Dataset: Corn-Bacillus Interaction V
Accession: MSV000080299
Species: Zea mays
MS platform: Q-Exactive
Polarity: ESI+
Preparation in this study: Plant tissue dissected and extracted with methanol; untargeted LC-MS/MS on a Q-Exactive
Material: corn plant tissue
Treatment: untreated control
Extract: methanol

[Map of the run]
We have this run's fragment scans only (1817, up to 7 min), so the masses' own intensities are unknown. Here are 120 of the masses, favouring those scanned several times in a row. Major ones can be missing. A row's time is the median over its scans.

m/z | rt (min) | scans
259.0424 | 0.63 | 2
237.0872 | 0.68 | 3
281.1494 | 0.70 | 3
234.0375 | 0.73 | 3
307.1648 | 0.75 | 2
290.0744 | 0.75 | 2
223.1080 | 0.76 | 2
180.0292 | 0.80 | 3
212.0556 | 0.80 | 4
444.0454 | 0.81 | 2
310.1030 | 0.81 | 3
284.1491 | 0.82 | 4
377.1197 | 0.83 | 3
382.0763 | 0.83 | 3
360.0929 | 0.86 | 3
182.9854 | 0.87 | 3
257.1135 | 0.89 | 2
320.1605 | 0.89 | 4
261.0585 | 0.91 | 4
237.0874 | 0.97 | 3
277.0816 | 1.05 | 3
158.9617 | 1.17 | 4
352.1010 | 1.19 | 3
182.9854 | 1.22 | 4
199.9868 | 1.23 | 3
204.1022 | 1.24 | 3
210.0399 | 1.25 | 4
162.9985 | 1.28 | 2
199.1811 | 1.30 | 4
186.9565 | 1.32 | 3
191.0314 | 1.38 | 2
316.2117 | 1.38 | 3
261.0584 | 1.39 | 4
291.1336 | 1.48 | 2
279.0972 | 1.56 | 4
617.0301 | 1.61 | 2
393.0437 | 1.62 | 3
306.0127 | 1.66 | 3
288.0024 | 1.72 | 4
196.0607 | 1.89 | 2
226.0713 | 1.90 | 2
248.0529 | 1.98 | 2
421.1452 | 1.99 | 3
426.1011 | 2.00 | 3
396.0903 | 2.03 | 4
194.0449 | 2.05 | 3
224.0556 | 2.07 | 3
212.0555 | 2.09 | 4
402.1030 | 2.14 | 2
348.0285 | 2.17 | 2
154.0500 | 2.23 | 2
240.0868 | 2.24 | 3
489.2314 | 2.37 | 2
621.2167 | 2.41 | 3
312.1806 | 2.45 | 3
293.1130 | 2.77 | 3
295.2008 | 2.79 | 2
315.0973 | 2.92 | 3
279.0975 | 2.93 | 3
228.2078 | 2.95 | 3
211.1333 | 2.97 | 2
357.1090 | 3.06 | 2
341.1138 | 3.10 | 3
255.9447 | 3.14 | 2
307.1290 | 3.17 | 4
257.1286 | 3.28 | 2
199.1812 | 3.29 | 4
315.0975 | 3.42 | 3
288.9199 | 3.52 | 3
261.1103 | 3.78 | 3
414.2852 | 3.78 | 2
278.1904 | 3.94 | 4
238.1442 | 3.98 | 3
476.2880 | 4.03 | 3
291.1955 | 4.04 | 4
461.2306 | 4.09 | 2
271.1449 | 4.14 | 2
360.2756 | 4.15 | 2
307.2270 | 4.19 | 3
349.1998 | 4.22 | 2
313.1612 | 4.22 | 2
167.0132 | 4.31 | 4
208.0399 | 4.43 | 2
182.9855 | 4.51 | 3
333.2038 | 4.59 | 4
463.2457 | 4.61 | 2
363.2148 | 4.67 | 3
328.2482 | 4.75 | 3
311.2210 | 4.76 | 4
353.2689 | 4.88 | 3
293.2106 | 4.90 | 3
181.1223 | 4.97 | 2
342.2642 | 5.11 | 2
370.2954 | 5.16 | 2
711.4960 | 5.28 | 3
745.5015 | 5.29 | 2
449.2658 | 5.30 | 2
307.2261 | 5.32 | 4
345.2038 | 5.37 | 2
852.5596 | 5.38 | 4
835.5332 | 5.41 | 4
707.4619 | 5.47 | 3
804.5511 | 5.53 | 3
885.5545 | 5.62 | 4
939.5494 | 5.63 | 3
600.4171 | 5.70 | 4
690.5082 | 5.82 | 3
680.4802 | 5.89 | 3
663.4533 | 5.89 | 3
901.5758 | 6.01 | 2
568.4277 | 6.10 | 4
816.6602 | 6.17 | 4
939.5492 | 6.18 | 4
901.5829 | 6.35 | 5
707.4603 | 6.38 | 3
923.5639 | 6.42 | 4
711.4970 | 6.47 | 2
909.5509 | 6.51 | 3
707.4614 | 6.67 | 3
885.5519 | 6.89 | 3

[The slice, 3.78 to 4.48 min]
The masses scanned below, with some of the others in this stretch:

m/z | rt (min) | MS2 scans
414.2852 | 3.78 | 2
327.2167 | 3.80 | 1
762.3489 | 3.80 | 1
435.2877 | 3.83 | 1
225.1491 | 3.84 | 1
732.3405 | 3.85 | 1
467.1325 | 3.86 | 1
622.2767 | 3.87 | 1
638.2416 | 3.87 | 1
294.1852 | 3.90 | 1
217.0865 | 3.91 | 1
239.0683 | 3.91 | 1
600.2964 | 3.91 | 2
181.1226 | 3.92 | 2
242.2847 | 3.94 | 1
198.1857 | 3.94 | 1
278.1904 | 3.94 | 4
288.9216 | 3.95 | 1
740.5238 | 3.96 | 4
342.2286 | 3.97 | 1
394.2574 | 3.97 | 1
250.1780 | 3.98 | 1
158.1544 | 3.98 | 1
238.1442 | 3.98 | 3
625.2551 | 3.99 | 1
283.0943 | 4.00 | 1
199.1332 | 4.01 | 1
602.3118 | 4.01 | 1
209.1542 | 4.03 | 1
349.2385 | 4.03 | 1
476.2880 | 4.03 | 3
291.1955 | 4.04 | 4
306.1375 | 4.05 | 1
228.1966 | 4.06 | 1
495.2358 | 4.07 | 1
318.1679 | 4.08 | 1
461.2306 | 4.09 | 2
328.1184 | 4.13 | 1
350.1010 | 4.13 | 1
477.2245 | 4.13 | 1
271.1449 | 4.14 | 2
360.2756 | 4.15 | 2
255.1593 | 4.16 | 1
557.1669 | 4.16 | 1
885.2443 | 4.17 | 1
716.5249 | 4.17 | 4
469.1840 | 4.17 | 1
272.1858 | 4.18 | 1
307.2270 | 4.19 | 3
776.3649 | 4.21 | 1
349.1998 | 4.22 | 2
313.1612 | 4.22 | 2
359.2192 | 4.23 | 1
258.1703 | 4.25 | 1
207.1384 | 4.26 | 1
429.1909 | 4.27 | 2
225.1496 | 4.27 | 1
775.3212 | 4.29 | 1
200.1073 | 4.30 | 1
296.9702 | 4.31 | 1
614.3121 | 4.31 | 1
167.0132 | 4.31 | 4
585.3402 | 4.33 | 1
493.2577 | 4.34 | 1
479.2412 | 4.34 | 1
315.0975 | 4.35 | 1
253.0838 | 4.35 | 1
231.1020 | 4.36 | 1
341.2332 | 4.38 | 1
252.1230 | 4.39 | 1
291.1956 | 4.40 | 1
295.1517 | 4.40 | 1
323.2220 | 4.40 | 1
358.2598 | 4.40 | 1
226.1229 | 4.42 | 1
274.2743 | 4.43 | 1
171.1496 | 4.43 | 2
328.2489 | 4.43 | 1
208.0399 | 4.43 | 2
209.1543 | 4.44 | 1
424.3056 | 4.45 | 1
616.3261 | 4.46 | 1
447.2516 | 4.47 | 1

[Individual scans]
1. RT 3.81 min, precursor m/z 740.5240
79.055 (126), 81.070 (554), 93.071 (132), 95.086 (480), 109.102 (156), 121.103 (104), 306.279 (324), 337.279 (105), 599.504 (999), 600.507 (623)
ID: [M+H]+ of PE 36:4, C41H74NO8P (rule-based lipid annotation).
Peak formulas, by exact mass:
- 599.504 C39H67O4+
- 306.279 C20H36NO+
- 95.086 C7H11+
- 93.071 C7H9+
- 81.070 C6H9+
- 79.055 C6H7+

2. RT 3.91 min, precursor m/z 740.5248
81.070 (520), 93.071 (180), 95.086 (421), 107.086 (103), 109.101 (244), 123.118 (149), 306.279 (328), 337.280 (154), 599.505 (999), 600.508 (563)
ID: phosphatidylethanolamine; PE 36:4; C41H74NO8P; [M+H]+. Only the total of carbons and double bonds is known.
Peak formulas, by exact mass:
- 600.508 C35H71NO4P+
- 599.505 C39H67O4+
- 306.279 C20H36NO+
- 109.101 C8H13+
- 107.086 C8H11+
- 95.086 C7H11+
- 93.071 C7H9+
- 81.070 C6H9+

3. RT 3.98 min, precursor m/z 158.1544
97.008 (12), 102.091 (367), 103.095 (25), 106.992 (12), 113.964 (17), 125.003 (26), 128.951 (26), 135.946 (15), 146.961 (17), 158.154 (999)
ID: Ion C9H20NO+, likely [M+H]+ of C9H19NO; structure open.
Peak formulas, by exact mass:
- 158.154 precursor
- 102.091 C5H12NO+ (C4H8 lost)

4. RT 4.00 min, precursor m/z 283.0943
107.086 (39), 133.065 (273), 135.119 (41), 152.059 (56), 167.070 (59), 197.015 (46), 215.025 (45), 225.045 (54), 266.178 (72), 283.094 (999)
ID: Small ions: 107.086 C8H11+. Ranked ion formulas (unconfirmed): C10H20O7P+, score 0.32.

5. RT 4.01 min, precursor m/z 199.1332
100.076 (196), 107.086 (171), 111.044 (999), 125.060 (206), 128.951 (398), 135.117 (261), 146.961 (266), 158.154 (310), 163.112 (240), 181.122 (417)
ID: Ion C11H19O3+, likely [M+H]+ of C11H18O3; structure open.
Peak formulas, by exact mass:
- 181.122 C11H17O2+ (H2O lost)
- 163.112 C11H15O+ (2 H2O lost)
- 135.117 C10H15+ (CH2O2 + H2O lost)
- 125.060 C7H9O2+ (C4H10O lost)
- 111.044 C6H7O2+ (C5H12O lost)
- 107.086 C8H11+ (C3H8O3 lost)

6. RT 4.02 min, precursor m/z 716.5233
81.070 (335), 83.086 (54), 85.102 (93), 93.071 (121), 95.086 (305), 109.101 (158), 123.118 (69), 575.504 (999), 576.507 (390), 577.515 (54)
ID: Level 3: PE 34:2 | C39H74NO8P | [M+H]+. Sum composition; the individual chains are not resolved.
Peak formulas, by exact mass:
- 575.504 C37H67O4+
- 123.118 C9H15+
- 109.101 C8H13+
- 95.086 C7H11+
- 93.071 C7H9+
- 85.102 C6H13+
- 83.086 C6H11+
- 81.070 C6H9+

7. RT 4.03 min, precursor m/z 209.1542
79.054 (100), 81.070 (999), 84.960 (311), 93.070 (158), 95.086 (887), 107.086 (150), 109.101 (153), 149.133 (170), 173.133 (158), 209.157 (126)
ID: Composition C13H21O2+; not identified further.
Peak formulas, by exact mass:
- 173.133 C13H17+ (2 H2O lost)
- 149.133 C11H17+ (C2H4O2 lost)
- 109.101 C8H13+
- 107.086 C8H11+
- 95.086 C7H11+
- 93.070 C7H9+
- 81.070 C6H9+
- 79.054 C6H7+

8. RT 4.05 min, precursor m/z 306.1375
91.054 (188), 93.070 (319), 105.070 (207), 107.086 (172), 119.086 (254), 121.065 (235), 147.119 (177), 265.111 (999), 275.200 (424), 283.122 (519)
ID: Small ions: 119.086 C9H11+, 107.086 C8H11+, 105.070 C8H9+, 93.070 C7H9+, 91.054 C7H7+. Often a marker: 91.054 (benzyl or tropylium); isomers are possible.

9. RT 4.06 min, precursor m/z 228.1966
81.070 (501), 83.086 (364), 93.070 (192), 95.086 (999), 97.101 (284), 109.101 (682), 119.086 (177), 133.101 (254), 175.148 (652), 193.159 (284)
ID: Composition C13H26NO2+; not identified further.
Peak formulas, by exact mass:
- 193.159 C13H21O+ (H2O + NH3 lost)
- 175.148 C13H19+ (2 H2O + NH3 lost)
- 133.101 C10H13+
- 119.086 C9H11+
- 109.101 C8H13+
- 97.101 C7H13+
- 95.086 C7H11+
- 93.070 C7H9+
- 83.086 C6H11+
- 81.070 C6H9+

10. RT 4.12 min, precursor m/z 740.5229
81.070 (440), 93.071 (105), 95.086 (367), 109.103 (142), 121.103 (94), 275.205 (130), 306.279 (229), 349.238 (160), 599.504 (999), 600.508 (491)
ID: phosphatidylethanolamine; PE 36:4; C41H74NO8P; [M+H]+.
Peak formulas, by exact mass:
- 599.504 C39H67O4+
- 349.238 C21H33O4+
- 306.279 C20H36NO+
- 95.086 C7H11+
- 81.070 C6H9+

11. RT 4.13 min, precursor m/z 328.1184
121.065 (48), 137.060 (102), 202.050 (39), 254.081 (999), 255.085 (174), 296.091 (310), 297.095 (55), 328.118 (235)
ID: Precursor loses CH4O to 296.091. Ranked ion formulas (unconfirmed): C18H18NO5+, score 0.87. Top candidate: [M+H]+ of C18H17NO5. Assuming C18H18NO5+: assigned product ions: 296.091 C17H14NO4+, 254.081 C15H12NO3+, 137.060 C8H9O2+, 121.065 C8H9O+.

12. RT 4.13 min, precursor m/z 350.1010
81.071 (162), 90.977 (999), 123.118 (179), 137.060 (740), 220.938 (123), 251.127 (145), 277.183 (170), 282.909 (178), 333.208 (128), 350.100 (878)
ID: Small ions: 81.071 C6H9+.

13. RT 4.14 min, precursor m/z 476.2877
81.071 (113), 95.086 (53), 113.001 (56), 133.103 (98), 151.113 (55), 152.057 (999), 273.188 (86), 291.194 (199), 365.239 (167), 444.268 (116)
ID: Small ions: 95.086 C7H11+, 81.071 C6H9+.

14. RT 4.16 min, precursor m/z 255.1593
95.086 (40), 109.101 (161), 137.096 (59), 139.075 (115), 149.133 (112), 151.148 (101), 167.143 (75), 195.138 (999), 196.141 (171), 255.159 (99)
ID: Ion C14H23O4+, likely [M+H]+ of C14H22O4; structure open.
Peak formulas, by exact mass:
- 255.159 precursor
- 195.138 C12H19O2+ (C2H4O2 lost)
- 167.143 C11H19O+ (C3H4O3 lost)
- 151.148 C11H19+
- 149.133 C11H17+
- 139.075 C8H11O2+
- 137.096 C9H13O+
- 109.101 C8H13+
- 95.086 C7H11+

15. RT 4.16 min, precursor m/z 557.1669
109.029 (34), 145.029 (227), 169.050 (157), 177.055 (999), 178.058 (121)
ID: Composition C28H29O12+; not identified further.
Peak formulas, by exact mass:
- 177.055 C10H9O3+
- 169.050 C8H9O4+
- 145.029 C9H5O2+

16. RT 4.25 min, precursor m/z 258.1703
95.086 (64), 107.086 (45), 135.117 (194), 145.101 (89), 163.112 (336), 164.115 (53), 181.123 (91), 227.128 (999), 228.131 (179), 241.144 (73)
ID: Ion C13H24NO4+, likely [M+NH4]+ of C13H20O4; structure open.
Peak formulas, by exact mass:
- 241.144 C13H21O4+ (NH3 lost)
- 227.128 C12H19O4+ (CH5N lost)
- 181.123 C11H17O2+ (C2H7NO2 lost)
- 163.112 C11H15O+
- 145.101 C11H13+
- 135.117 C10H15+
- 107.086 C8H11+
- 95.086 C7H11+

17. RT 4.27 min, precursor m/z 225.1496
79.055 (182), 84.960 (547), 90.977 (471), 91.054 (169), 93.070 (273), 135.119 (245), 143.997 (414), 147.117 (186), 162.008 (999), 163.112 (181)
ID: Ion C13H21O3+, likely [M+H]+ of C13H20O3; structure open. Some main peaks are unassigned, so the spectrum may be mixed.

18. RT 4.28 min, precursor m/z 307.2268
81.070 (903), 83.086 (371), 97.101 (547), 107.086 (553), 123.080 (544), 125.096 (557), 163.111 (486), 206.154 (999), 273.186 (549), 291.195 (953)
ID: Composition C19H31O3+; not identified further.
Peak formulas, by exact mass:
- 291.195 C18H27O3+ (CH4 lost)
- 273.186 C18H25O2+
- 163.111 C11H15O+
- 125.096 C8H13O+
- 123.080 C8H11O+
- 107.086 C8H11+
- 97.101 C7H13+
- 83.086 C6H11+
- 81.070 C6H9+

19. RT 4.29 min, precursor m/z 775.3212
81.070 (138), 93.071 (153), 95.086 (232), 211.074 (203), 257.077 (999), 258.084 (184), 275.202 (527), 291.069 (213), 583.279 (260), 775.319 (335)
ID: Small ions: 95.086 C7H11+, 93.071 C7H9+, 81.070 C6H9+.

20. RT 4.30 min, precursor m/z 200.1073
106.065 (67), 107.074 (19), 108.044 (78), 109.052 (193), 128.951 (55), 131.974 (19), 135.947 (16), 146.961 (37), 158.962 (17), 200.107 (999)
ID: Ion C13H14NO+, likely [M+H]+ of C13H13NO; structure open. Class: Benzene and substituted derivatives. A better scan would help confirm this.
Peak formulas, by exact mass:
- 200.107 precursor
- 109.052 C6H7NO+•
- 108.044 C6H6NO+ (C7H8 lost)
- 106.065 C7H8N+ (C6H6O lost)

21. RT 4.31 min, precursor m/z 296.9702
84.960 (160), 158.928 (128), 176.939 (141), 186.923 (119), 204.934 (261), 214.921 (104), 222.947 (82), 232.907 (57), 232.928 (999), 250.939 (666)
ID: Likely inorganic or metal-containing ion.

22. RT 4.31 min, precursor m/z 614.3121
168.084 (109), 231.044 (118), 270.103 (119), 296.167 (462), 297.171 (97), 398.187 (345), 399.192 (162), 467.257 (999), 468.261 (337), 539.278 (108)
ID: Ion C29H48N3O9S+, likely [M+H]+ of C29H47N3O9S; structure open. Another ion of the same compound would help confirm this.
Peak formulas, by exact mass:
- 539.278 C27H43N2O7S+ (C2H5NO2 lost)
- 467.257 C24H39N2O5S+
- 398.187 C19H30N2O5S+•
- 296.167 C16H26NO2S+
- 270.103 C18H12N3+
- 168.084 C9H14NS+

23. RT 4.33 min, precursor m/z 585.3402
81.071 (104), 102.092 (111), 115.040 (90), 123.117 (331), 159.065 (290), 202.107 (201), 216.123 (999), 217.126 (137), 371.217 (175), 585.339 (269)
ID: Best ion formula, uncertain: C29H49N2O10+.
Peak formulas, by exact mass:
- 585.339 precursor
- 371.217 C18H31N2O6+
- 216.123 C10H18NO4+
- 202.107 C9H16NO4+
- 159.065 C7H11O4+
- 123.117 C9H15+
- 81.071 C6H9+

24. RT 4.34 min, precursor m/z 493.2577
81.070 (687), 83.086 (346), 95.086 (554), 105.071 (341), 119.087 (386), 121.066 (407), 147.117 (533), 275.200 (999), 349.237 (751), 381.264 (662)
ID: Small ions: 147.117 C11H15+, 95.086 C7H11+, 83.086 C6H11+, 81.070 C6H9+.

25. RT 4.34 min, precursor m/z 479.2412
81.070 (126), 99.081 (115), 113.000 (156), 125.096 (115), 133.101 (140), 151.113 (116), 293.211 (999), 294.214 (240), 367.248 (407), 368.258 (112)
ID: Small ions: 151.113 C10H15O+, 133.101 C10H13+, 125.096 C8H13O+, 99.081 C6H11O+, 81.070 C6H9+.

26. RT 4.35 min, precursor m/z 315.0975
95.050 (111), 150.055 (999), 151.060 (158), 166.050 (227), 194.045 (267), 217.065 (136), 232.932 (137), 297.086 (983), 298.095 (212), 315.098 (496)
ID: Formula C16H14N2O5 ([M+H]+), rings plus double bonds: 11. No structure assigned.
Peak formulas, by exact mass:
- 315.098 precursor
- 298.095 C16H14N2O4+•
- 297.086 C16H13N2O4+ (H2O lost)
- 194.045 C9H8NO4+
- 166.050 C8H8NO3+
- 150.055 C8H8NO2+
- 95.050 C6H7O+

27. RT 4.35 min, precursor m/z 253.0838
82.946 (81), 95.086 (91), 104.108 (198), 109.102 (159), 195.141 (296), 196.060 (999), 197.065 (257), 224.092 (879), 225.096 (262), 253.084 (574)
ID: Composition C14H14NaO3+; not identified further. Another ion of the same compound would help confirm this. Some main peaks are unassigned, so the spectrum may be mixed.

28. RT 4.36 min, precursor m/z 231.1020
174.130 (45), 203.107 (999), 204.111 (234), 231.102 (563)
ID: Ion C14H15O3+, likely [M+H]+ of C14H14O3; structure open.
Peak formulas, by exact mass:
- 231.102 precursor
- 203.107 C13H15O2+ (CO lost)

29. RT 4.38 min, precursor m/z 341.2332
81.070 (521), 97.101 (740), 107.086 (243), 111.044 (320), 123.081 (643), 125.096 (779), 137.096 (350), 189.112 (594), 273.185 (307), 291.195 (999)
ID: Tentatively the lipid FA 18:3;O3 methyl ester (C19H32O5, [M+H]+).
Peak formulas, by exact mass:
- 291.195 C18H27O3+
- 273.185 C18H25O2+
- 189.112 C9H17O4+
- 137.096 C9H13O+
- 125.096 C8H13O+
- 123.081 C8H11O+
- 111.044 C6H7O2+
- 107.086 C8H11+
- 97.101 C7H13+
- 81.070 C6H9+

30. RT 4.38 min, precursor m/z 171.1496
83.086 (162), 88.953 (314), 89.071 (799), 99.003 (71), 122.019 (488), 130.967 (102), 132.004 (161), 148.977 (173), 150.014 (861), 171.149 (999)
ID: Best ion formula, uncertain: C9H19N2O+. This spectrum alone may not be enough to confirm it. Some main peaks are unassigned, so the spectrum may be mixed.

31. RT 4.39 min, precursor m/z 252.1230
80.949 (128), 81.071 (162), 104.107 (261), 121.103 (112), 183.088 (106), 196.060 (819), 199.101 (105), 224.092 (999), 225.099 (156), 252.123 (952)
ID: Likely CCOC(=O)c1cc(C(=O)OCC)c(C)nc1C (C13H17NO4, [M+H]+).
Peak formulas, by exact mass:
- 252.123 precursor
- 225.099 C11H15NO4+•
- 224.092 C11H14NO4+ (C2H4 lost)
- 196.060 C9H10NO4+ (C4H8 lost)
- 104.107 C5H14NO+
- 81.071 C6H9+
Possible structures for C13H17NO4 [M+H]+ (probability):
- CCOC(=O)c1cc(C(=O)OCC)c(C)nc1C: 72%
- something else: 28%

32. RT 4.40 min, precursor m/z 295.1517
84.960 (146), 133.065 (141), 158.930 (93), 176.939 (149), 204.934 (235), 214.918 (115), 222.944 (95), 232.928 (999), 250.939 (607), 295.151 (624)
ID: Ion C14H24NaO5+, likely [M+Na]+ of C14H24O5; structure open. Some main peaks are unassigned, so the spectrum may be mixed.

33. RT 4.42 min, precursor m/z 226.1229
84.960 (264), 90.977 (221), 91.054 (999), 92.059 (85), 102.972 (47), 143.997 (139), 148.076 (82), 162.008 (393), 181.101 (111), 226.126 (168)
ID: Best ion formula, uncertain: C15H16NO+.
Peak formulas, by exact mass:
- 181.101 C14H13+ (CH3NO lost)
- 148.076 C9H10NO+ (C6H6 lost)
- 91.054 C7H7+

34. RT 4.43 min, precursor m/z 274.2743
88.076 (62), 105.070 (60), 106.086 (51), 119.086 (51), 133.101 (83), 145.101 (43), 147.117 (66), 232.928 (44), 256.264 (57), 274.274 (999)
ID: Composition C16H36NO2+; not identified further.

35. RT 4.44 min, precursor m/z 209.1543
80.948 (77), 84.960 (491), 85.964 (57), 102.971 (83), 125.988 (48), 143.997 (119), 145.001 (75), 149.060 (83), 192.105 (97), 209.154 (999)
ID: Best ion formula, uncertain: C13H21O2+. This spectrum alone may not be enough to confirm it.

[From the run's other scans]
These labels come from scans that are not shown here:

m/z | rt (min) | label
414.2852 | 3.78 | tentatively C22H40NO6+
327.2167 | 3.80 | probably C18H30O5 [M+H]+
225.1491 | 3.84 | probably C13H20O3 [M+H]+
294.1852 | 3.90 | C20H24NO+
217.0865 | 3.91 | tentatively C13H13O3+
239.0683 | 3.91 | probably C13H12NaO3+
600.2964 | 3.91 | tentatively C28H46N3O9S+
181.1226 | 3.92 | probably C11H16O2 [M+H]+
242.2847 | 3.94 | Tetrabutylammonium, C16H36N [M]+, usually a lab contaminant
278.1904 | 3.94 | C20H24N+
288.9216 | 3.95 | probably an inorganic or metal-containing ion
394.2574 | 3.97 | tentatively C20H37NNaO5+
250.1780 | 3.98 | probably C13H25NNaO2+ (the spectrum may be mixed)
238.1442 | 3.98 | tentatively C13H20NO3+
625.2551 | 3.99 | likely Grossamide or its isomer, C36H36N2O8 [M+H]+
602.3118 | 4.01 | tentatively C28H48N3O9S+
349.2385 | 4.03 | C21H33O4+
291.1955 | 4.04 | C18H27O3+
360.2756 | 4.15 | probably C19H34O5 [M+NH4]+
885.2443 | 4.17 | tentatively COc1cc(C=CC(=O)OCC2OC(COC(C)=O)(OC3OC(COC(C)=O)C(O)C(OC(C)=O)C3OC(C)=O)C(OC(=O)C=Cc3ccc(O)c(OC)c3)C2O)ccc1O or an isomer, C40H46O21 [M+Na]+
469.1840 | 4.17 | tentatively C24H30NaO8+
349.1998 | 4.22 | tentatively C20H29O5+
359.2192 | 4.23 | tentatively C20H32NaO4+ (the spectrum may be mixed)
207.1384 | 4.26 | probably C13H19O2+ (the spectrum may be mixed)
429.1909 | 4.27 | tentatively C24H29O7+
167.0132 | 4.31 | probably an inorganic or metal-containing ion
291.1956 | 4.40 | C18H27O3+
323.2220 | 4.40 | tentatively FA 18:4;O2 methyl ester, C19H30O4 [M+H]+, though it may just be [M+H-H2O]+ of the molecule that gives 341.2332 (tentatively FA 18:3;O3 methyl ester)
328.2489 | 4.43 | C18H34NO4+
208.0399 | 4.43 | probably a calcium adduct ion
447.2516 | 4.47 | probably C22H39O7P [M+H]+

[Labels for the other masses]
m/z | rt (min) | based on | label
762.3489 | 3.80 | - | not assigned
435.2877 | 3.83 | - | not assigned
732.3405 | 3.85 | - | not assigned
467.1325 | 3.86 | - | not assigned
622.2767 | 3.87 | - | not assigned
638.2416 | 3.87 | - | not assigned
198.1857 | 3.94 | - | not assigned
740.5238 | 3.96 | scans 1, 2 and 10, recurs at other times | PE 36:4, C41H74NO8P [M+H]+ (perhaps background, or a peak's tail)
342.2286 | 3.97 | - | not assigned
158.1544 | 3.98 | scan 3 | probably C9H19NO [M+H]+
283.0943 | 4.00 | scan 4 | not assigned
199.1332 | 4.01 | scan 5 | probably C11H18O3 [M+H]+
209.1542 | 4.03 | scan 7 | C13H21O2+
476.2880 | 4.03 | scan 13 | not assigned
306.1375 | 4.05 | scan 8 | not assigned
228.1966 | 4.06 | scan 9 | C13H26NO2+
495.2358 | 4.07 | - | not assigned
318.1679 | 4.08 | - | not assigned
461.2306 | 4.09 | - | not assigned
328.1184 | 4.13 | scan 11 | not assigned
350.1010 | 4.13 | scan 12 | not assigned
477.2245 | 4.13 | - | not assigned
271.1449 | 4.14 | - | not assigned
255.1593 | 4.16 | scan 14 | probably C14H22O4 [M+H]+
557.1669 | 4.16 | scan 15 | C28H29O12+
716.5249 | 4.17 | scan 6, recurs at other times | PE 34:2, C39H74NO8P [M+H]+ (perhaps background, or a peak's tail)
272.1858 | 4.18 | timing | probably [M+NH4]+ of the molecule that gives 255.1593 (C14H22O4)
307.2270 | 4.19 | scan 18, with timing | probably [M+H-2H2O]+ of the molecule that gives 360.2756 (C19H34O5)
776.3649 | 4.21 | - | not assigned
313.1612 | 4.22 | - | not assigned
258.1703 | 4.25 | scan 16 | probably C13H20O4 [M+NH4]+
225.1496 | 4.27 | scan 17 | probably C13H20O3 [M+H]+ (the spectrum may be mixed)
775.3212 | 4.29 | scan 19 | not assigned
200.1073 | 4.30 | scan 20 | probably C13H13NO [M+H]+
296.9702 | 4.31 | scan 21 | probably an inorganic or metal-containing ion
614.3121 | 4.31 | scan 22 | probably C29H47N3O9S [M+H]+
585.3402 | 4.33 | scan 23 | tentatively C29H49N2O10+
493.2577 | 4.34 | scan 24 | not assigned
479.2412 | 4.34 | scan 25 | not assigned
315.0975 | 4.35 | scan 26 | probably C16H14N2O5 [M+H]+
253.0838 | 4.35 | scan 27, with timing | probably [M+Na]+ of the molecule that gives 231.1020 (C14H14O3)
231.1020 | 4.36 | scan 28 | probably C14H14O3 [M+H]+
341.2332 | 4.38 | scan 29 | tentatively FA 18:3;O3 methyl ester, C19H32O5 [M+H]+
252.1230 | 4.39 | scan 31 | likely CCOC(=O)c1cc(C(=O)OCC)c(C)nc1C, C13H17NO4 [M+H]+
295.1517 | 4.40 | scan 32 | probably C14H24O5 [M+Na]+ (the spectrum may be mixed)
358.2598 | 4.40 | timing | probably [M+NH4]+ of the molecule that gives 341.2332 (tentatively FA 18:3;O3 methyl ester)
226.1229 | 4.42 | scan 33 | tentatively C15H16NO+
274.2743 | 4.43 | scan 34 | probably C16H36NO2+
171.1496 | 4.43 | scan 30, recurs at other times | tentatively C9H19N2O+ (the spectrum may be mixed) (perhaps background, or a peak's tail)
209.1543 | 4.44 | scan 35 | tentatively C13H21O2+
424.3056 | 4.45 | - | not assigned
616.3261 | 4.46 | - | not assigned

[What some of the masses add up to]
- At 4.15 min, 2 masses probably come from one molecule, C19H34O5: 360.2756 [M+NH4]+ and 307.2270 [M+H-2H2O]+.
- At 4.16 min, 2 masses probably come from one molecule, C14H22O4: 255.1593 [M+H]+ and 272.1858 [M+NH4]+.
- At 4.36 min, 2 masses probably come from one molecule, C14H14O3: 231.1020 [M+H]+ and 253.0838 [M+Na]+.
- At 4.38 min, 2 masses probably come from one molecule, tentatively FA 18:3;O3 methyl ester (C19H32O5): 341.2332 [M+H]+ and 358.2598 [M+NH4]+.